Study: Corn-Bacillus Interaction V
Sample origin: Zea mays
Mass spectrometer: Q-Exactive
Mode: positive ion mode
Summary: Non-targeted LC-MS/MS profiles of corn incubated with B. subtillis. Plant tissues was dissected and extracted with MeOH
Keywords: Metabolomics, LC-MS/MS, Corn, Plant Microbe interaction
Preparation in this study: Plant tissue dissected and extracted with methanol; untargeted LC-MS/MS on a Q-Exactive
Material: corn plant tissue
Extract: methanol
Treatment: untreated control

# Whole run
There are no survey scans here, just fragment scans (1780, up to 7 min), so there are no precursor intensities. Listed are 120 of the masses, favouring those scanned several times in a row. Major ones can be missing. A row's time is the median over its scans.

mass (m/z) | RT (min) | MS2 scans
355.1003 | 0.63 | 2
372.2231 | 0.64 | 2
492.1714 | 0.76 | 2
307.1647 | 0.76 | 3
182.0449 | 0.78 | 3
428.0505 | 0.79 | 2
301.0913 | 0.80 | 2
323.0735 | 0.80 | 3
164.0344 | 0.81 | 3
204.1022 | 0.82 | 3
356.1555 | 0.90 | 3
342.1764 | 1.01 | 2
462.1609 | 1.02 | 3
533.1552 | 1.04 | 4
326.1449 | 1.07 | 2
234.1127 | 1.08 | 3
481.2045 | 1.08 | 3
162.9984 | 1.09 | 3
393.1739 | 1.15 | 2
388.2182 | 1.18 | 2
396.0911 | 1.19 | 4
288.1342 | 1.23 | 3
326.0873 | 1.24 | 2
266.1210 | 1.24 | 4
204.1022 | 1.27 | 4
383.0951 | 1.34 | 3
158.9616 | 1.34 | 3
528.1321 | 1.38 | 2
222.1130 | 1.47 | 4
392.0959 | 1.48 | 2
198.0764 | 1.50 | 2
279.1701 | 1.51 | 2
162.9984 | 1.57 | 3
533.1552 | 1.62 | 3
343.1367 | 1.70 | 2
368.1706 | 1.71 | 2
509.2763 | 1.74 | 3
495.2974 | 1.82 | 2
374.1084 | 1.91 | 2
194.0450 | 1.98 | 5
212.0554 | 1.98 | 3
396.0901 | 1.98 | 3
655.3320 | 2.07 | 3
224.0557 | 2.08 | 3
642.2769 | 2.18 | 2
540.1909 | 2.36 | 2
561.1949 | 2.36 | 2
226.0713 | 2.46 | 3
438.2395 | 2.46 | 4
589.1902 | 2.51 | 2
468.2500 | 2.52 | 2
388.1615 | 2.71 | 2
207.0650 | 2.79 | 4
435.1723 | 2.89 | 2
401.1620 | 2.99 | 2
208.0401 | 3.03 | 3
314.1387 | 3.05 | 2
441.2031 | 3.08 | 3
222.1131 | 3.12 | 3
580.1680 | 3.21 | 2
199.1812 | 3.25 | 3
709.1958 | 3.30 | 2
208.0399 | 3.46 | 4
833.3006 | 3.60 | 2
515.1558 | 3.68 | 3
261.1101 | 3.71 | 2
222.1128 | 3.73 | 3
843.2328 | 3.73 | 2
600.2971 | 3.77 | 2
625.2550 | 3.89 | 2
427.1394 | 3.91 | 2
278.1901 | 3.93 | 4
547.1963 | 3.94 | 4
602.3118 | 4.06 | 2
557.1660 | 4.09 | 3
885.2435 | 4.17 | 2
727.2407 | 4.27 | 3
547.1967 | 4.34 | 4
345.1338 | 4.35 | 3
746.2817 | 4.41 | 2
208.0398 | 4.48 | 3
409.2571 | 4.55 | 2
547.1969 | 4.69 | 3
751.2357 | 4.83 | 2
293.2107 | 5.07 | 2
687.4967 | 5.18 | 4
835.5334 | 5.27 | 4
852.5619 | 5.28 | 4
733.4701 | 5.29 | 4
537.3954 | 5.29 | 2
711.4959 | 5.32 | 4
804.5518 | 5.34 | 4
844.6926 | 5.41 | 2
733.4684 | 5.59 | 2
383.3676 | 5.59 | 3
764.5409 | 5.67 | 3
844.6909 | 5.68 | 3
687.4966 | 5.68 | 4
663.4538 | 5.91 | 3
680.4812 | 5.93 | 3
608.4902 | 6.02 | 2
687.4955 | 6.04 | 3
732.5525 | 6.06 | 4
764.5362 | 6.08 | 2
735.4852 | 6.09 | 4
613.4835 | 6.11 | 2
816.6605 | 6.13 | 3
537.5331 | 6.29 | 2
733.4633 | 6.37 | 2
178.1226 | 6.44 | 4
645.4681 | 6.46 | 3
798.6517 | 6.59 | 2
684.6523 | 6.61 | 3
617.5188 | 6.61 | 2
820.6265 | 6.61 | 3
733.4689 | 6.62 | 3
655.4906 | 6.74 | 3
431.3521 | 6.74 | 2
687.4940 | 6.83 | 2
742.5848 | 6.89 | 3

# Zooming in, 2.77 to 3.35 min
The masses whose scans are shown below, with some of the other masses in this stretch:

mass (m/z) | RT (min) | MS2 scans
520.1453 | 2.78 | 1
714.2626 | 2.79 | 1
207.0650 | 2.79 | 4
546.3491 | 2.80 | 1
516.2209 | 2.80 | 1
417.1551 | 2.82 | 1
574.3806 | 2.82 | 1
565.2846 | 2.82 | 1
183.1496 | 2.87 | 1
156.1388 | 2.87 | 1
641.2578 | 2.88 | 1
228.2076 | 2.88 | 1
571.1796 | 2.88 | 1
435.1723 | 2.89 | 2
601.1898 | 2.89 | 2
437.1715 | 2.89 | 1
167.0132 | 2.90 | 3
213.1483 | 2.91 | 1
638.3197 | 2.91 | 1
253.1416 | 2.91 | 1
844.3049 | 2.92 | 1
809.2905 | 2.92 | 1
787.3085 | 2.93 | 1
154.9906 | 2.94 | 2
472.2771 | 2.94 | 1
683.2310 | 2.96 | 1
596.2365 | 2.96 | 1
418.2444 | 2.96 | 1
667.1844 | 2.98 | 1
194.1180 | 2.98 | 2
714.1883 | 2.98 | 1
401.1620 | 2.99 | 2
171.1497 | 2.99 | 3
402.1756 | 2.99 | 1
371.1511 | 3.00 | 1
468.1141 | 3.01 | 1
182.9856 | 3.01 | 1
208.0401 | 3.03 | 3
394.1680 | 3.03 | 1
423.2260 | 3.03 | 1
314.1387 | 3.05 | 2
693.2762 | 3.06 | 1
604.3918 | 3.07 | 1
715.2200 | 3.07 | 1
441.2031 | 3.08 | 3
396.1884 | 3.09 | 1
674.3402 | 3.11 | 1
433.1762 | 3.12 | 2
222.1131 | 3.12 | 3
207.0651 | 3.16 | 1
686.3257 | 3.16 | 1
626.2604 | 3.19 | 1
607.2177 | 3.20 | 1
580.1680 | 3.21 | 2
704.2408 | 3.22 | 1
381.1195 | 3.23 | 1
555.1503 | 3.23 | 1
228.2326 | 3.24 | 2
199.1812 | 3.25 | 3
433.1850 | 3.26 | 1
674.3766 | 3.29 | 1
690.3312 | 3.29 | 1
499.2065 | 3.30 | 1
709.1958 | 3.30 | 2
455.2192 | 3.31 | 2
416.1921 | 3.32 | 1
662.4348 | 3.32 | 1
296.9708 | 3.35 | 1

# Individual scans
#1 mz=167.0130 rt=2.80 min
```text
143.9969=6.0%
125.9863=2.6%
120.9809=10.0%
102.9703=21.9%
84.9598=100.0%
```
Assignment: Likely inorganic or metal-containing ion. Confidence 0.80.

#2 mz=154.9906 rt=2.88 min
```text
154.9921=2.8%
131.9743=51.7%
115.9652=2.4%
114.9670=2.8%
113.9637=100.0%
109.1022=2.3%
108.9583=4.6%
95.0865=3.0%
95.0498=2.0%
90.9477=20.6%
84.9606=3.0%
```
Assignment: Likely inorganic or metal-containing ion. Confidence 0.80.

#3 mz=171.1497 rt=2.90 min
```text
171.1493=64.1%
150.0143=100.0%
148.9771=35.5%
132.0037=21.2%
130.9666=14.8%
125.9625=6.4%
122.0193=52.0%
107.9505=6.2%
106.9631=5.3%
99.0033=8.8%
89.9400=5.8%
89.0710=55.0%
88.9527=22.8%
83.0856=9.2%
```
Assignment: Best ion formula, uncertain: C9H19N2O+. The call may need more than this one scan. Much of the strong signal is not assigned to this ion.

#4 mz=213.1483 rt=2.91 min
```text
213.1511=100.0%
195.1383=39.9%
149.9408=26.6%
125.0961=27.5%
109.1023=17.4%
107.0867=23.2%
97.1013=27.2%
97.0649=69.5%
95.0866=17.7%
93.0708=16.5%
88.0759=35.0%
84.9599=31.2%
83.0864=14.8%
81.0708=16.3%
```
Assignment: Precursor loses H2O to 195.1383. Small ions: 125.0961 C8H13O+, 97.1013 C7H13+, 97.0649 C6H9O+.

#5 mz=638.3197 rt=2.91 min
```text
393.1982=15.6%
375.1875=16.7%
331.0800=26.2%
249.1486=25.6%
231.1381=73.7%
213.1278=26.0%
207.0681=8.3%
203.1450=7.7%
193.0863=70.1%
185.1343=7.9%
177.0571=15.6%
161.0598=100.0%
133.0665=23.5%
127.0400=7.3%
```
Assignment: No confident match or formula.

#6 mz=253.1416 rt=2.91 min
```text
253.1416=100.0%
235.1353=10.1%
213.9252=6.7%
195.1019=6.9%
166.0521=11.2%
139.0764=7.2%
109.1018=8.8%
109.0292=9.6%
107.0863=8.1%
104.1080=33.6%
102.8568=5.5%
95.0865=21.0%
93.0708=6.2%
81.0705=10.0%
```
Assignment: Best ion formula, uncertain: C12H22NaO4+. A better scan would help confirm this.

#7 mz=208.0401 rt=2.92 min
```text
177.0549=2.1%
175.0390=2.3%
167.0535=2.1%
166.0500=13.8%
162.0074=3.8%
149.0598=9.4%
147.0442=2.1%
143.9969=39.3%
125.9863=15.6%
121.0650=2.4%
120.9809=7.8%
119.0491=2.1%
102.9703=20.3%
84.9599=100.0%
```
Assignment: Reads as calcium adduct ion (CaC7H10N3O2+). Confidence 0.80.

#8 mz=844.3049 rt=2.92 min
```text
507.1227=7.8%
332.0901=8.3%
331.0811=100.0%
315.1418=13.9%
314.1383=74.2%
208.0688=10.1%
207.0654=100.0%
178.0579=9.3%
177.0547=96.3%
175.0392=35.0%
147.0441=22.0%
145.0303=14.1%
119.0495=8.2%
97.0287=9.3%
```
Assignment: Ion C41H50NO18+, likely [M+H]+ of C41H49NO18; structure open. Confidence 0.87.
Peaks: 331.0811 C17H15O7+; 314.1383 C18H20NO4+; 207.0654 C11H11O4+; 177.0547 C10H9O3+; 175.0392 C10H7O3+; 147.0441 C9H7O2+; 119.0495 C8H7O+; 97.0287 C5H5O2+

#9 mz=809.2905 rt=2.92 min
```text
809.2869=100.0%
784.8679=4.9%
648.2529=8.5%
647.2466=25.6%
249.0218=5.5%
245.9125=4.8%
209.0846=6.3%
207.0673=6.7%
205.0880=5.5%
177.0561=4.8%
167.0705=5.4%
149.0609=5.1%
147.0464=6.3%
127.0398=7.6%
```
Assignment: Ion C42H46N2NaO13+, likely [M+Na]+ of C42H46N2O13; structure open. Confidence 0.88. Likely class: Lignan glycosides. Another ion of the same compound would help confirm this.
Peaks: 809.2869 C42H46N2NaO13+ precursor; 249.0218 C6H10NaO9+; 209.0846 C14H11NO+•; 207.0673 C14H9NO+•; 205.0880 C15H11N+•; 167.0705 C9H11O3+; 127.0398 C6H7O3+

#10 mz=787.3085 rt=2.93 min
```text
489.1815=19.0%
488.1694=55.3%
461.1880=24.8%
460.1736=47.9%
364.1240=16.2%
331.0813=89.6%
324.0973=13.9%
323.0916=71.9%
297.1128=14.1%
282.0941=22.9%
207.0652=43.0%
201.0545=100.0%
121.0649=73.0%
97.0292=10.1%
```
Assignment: Appears at about the same time as scan 9, and the two masses fit one molecule, C42H46N2O13, as [M+Na]+ there and [M+H]+ here. So this ion is probably C42H47N2O13+.
Peaks: 489.1815 C31H25N2O4+; 488.1694 C28H26NO7+; 461.1880 C30H25N2O3+; 460.1736 C24H28O9+•; 364.1240 C14H22NO10+; 331.0813 C17H15O7+; 323.0916 C19H15O5+; 297.1128 C18H17O4+; 207.0652 C11H11O4+; 201.0545 C12H9O3+; 121.0649 C8H9O+; 97.0292 C5H5O2+

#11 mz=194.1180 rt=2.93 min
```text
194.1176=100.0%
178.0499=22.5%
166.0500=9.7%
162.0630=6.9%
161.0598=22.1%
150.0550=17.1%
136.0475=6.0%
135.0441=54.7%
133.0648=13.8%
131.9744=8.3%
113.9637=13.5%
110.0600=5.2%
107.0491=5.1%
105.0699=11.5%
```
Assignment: Ion C11H16NO2+, likely [M+H]+ of C11H15NO2; structure open. Confidence 0.70.
Peaks: 194.1176 C11H16NO2+ precursor; 150.0550 C8H8NO2+; 135.0441 C8H7O2+; 133.0648 C9H9O+; 110.0600 C6H8NO+; 107.0491 C7H7O+; 105.0699 C8H9+

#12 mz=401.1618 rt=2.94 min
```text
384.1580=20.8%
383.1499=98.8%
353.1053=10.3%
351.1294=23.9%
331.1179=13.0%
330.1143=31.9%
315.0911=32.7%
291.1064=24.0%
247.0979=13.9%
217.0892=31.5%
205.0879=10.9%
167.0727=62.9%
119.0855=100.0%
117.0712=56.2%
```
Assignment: Small ions: 119.0855 C9H11+.

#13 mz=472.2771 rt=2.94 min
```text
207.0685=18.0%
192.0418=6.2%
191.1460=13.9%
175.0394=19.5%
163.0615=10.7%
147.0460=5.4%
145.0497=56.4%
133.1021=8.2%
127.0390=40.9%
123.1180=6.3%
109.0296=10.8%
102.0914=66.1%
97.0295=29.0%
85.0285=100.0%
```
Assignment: Best ion formula, uncertain: C20H42NO11+. Confidence 0.73.
Peaks: 207.0685 C14H9NO+•; 175.0394 C10H7O3+; 145.0497 C6H9O4+; 133.1021 C10H13+; 127.0390 C6H7O3+; 85.0285 C4H5O2+

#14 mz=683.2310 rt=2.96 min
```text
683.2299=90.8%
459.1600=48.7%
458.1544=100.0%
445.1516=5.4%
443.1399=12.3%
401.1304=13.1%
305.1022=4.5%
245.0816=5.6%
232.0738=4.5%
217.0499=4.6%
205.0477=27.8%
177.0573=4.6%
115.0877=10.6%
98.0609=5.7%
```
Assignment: Ion C33H40NaO14+, likely [M+Na]+ of C33H40O14; structure open. Confidence 0.70.
Peaks: 683.2299 C33H40NaO14+ precursor; 458.1544 C22H27NaO9+•; 443.1399 C16H27O14+; 401.1304 C14H25O13+; 305.1022 C16H17O6+; 245.0816 C14H13O4+; 217.0499 C12H9O4+; 205.0477 C9H10NaO4+

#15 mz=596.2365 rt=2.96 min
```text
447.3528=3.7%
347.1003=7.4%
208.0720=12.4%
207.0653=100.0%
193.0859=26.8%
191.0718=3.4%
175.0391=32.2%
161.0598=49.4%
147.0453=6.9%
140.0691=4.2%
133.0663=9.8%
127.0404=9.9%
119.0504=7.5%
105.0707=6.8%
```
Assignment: Best ion formula, uncertain: C28H38NO13+. Another ion of the same compound would help confirm this. Confidence 0.70.
Peaks: 207.0653 C11H11O4+; 193.0859 C11H13O3+; 175.0391 C10H7O3+; 161.0598 C10H9O2+; 105.0707 C8H9+

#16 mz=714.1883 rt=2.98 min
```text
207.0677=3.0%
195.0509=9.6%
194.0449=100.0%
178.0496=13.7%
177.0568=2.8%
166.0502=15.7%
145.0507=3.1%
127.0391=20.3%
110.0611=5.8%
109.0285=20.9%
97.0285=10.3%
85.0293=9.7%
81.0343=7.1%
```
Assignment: Best ion formula, uncertain: C30H36NO19+. Confidence 0.63.
Peaks: 194.0449 C9H8NO4+; 178.0496 C9H8NO3+; 166.0502 C8H8NO3+; 127.0391 C6H7O3+; 109.0285 C6H5O2+; 97.0285 C5H5O2+; 85.0293 C4H5O2+; 81.0343 C5H5O+

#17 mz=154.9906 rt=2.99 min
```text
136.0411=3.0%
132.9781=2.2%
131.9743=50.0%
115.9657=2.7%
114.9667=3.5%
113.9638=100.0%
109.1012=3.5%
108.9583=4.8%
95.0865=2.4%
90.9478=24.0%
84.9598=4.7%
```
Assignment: Likely inorganic or metal-containing ion. Confidence 0.80.

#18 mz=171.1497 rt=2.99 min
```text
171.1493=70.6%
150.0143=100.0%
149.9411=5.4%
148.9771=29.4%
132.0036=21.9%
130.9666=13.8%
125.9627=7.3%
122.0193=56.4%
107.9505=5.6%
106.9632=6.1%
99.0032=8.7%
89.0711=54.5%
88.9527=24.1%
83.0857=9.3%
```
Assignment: Best ion formula, uncertain: C9H19N2O+. The call may need more than this one scan. Much of the strong signal is not assigned to this ion.

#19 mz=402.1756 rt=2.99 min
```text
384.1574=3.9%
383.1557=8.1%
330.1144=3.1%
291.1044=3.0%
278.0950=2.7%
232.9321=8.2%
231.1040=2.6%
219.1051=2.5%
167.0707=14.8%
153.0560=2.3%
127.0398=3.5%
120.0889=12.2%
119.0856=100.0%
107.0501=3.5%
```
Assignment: Ion C18H28NO9+, likely [M+NH4]+ of C18H24O9; structure open. A better scan would help confirm this. Confidence 0.92.
Chance of each structure for C18H24O9 [M+NH4]+: COC(=O)CC(=O)OCC1OC(OCCc2ccccc2)C(O)C(O)C1O (in silico): 17%; not listed: 83%
Peaks: 167.0707 C9H11O3+; 119.0856 C9H11+

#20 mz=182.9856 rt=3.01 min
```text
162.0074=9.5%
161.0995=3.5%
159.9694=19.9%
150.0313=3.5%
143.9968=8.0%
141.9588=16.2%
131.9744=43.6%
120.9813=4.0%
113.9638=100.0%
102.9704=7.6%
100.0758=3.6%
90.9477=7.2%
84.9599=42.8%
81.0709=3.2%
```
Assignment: Likely inorganic or metal-containing ion. Confidence 0.80.

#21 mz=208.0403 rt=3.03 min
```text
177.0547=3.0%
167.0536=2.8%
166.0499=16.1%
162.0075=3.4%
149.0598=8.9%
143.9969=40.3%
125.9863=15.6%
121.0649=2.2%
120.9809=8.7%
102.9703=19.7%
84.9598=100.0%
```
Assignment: Reads as calcium adduct ion (CaC7H10N3O2+). A better scan would help confirm this. Confidence 0.66.

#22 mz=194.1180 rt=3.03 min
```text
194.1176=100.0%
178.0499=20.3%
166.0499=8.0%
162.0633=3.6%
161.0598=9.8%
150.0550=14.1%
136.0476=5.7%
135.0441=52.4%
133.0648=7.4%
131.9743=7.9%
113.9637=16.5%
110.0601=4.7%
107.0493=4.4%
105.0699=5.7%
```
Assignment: Ion C11H16NO2+, likely [M+H]+ of C11H15NO2; structure open. Confidence 0.72.
Peaks: 194.1176 C11H16NO2+ precursor; 150.0550 C8H8NO2+; 135.0441 C8H7O2+; 133.0648 C9H9O+; 110.0601 C6H8NO+; 107.0493 C7H7O+; 105.0699 C8H9+

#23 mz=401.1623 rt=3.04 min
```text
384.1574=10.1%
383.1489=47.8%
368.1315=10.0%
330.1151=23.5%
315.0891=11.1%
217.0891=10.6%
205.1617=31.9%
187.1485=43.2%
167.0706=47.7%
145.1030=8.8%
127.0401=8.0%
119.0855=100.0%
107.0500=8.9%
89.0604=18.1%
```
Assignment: Small ions: 119.0855 C9H11+, 89.0604 C4H9O2+.

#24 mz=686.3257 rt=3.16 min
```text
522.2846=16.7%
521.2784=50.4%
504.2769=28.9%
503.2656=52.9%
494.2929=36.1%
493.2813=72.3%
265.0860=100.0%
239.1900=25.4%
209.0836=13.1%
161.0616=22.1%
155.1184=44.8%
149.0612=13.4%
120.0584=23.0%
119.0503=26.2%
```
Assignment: Small ions: 155.1184 C8H15N2O+.

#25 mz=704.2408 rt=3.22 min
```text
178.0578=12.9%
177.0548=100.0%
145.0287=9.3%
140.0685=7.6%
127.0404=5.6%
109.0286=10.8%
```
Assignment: Ion C30H42NO18+, likely [M+NH4]+ of C30H38O18; structure open. Confidence 0.99. Likely class: Carboxylic acids and derivatives.
Chance of each structure for C30H38O18 [M+NH4]+: COc1cc(C=CC(=O)OCC2OC(COC(C)=O)(OC3OC(COC(C)=O)C(OC(C)=O)C(O)C3OC(C)=O)C(O)C2O)ccc1O: 8%; COc1cc(C=CC(=O)OC2C(O)C(CO)OC2(COC(C)=O)OC2OC(COC(C)=O)C(O)C(OC(C)=O)C2OC(C)=O)ccc1O: 6%; COc1cc(C=CC(=O)OC2C(O)C(CO)OC2(COC(C)=O)OC2OC(COC(C)=O)C(OC(C)=O)C(OC(C)=O)C2O)ccc1O (in silico): 4%; not listed: 82%
Peaks: 177.0548 C10H9O3+; 145.0287 C9H5O2+; 109.0286 C6H5O2+

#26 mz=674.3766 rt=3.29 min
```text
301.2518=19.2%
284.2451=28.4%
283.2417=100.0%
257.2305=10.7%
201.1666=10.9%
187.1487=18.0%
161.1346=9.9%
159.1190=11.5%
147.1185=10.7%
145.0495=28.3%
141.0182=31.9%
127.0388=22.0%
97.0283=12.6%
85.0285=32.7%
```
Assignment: Ion C33H56NO13+, likely [M+NH4]+ of C33H52O13; structure open. Confidence 0.92. Likely class: Steroids and steroid derivatives.
Peaks: 301.2518 C21H33O+; 283.2417 C21H31+; 187.1487 C14H19+; 145.0495 C6H9O4+; 141.0182 C6H5O4+; 127.0388 C6H7O3+; 97.0283 C5H5O2+; 85.0285 C4H5O2+

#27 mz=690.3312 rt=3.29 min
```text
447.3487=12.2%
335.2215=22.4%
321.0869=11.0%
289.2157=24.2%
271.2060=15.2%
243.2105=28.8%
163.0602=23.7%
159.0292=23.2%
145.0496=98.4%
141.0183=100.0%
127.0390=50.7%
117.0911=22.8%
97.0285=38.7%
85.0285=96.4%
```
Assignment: Ion C32H52NO15+, likely [M+NH4]+ of C32H48O15; structure open. Confidence 0.98.
Peaks: 447.3487 C28H47O4+; 335.2215 C20H31O4+; 289.2157 C19H29O2+; 271.2060 C19H27O+; 243.2105 C18H27+; 163.0602 C6H11O5+; 159.0292 C6H7O5+; 145.0496 C6H9O4+; 141.0183 C6H5O4+; 127.0390 C6H7O3+; 117.0911 C6H13O2+; 97.0285 C5H5O2+; 85.0285 C4H5O2+

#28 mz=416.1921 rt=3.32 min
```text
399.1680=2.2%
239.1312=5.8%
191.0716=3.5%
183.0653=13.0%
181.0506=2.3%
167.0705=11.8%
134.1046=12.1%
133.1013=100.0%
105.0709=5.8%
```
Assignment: Ion C19H30NO9+, likely [M+NH4]+ of C19H26O9; structure open. Confidence 0.96.
Chance of each structure for C19H26O9 [M+NH4]+: CC(C)c1ccc(COC2OC(COC(=O)CC(=O)O)C(O)C(O)C2O)cc1 (in silico): 16%; not listed: 84%
Peaks: 183.0653 C9H11O4+; 167.0705 C9H11O3+; 133.1013 C10H13+; 105.0709 C8H9+

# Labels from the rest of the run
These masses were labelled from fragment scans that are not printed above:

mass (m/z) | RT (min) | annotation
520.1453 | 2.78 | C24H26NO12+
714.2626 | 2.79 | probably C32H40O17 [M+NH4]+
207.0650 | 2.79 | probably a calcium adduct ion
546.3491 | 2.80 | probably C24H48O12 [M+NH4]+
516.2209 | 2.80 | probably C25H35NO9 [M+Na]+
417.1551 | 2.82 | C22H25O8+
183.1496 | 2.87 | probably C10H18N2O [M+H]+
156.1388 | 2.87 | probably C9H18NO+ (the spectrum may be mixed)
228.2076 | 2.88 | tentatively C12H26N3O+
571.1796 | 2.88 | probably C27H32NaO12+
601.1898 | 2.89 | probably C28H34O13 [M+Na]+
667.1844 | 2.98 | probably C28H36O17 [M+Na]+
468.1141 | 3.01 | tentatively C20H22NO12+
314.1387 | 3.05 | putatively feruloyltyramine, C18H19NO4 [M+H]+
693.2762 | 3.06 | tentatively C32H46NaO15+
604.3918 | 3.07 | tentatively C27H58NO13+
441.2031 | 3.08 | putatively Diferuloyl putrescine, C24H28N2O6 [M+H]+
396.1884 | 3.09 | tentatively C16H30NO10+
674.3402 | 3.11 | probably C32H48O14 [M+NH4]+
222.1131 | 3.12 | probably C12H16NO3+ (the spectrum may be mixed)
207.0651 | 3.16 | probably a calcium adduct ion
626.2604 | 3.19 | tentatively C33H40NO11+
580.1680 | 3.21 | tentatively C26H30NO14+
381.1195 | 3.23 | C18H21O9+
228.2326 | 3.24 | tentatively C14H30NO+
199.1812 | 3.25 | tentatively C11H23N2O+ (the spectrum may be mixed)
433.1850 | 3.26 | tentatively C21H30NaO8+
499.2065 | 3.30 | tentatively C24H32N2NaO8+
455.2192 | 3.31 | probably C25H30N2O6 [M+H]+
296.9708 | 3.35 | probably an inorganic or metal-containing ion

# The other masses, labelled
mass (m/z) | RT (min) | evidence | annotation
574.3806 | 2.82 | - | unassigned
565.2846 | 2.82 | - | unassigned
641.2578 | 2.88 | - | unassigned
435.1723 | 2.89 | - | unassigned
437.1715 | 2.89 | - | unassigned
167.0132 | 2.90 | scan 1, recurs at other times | probably an inorganic or metal-containing ion (perhaps background, or a peak's tail)
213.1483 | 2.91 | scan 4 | unassigned
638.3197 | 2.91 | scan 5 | unassigned
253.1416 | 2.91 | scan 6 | tentatively C12H22NaO4+
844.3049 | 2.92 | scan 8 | probably C41H49NO18 [M+H]+
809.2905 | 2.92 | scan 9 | probably C42H46N2O13 [M+Na]+
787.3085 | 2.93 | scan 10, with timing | probably [M+H]+ of the molecule that gives 809.2905 (C42H46N2O13)
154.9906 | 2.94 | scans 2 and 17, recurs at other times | probably an inorganic or metal-containing ion (perhaps background, or a peak's tail)
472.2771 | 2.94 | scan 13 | tentatively C20H42NO11+
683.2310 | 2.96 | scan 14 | probably C33H40O14 [M+Na]+
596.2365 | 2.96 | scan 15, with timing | probably [M+NH4]+ of the molecule that gives 601.1898 (C28H34O13)
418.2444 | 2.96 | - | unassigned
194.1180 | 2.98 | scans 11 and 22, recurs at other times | probably C11H15NO2 [M+H]+ (perhaps background, or a peak's tail)
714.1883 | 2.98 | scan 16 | tentatively C30H36NO19+
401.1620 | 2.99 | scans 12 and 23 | unassigned
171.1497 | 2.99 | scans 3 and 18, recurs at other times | tentatively C9H19N2O+ (the spectrum may be mixed) (perhaps background, or a peak's tail)
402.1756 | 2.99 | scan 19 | probably C18H24O9 [M+NH4]+
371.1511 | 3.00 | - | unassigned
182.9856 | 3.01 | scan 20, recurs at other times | probably an inorganic or metal-containing ion (perhaps background, or a peak's tail)
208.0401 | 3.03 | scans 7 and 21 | probably a calcium adduct ion
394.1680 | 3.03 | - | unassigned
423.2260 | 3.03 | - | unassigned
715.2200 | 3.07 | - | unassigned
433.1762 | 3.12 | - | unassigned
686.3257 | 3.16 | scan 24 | unassigned
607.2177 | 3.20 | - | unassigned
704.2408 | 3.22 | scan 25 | probably C30H38O18 [M+NH4]+
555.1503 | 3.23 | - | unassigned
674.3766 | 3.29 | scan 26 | probably C33H52O13 [M+NH4]+
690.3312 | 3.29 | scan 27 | probably C32H48O15 [M+NH4]+
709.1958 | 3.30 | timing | probably [M+Na]+ of the molecule that gives 704.2408 (C30H38O18)
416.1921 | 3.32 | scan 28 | probably C19H26O9 [M+NH4]+
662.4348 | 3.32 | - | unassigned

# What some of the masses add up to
- At 2.89 min, 2 masses probably come from one molecule, C28H34O13: 601.1898 [M+Na]+ and 596.2365 [M+NH4]+.
- At 2.92 min, 2 masses probably come from one molecule, C42H46N2O13: 809.2905 [M+Na]+ and 787.3085 [M+H]+.
- At 3.22 min, 2 masses probably come from one molecule, C30H38O18: 704.2408 [M+NH4]+ and 709.1958 [M+Na]+.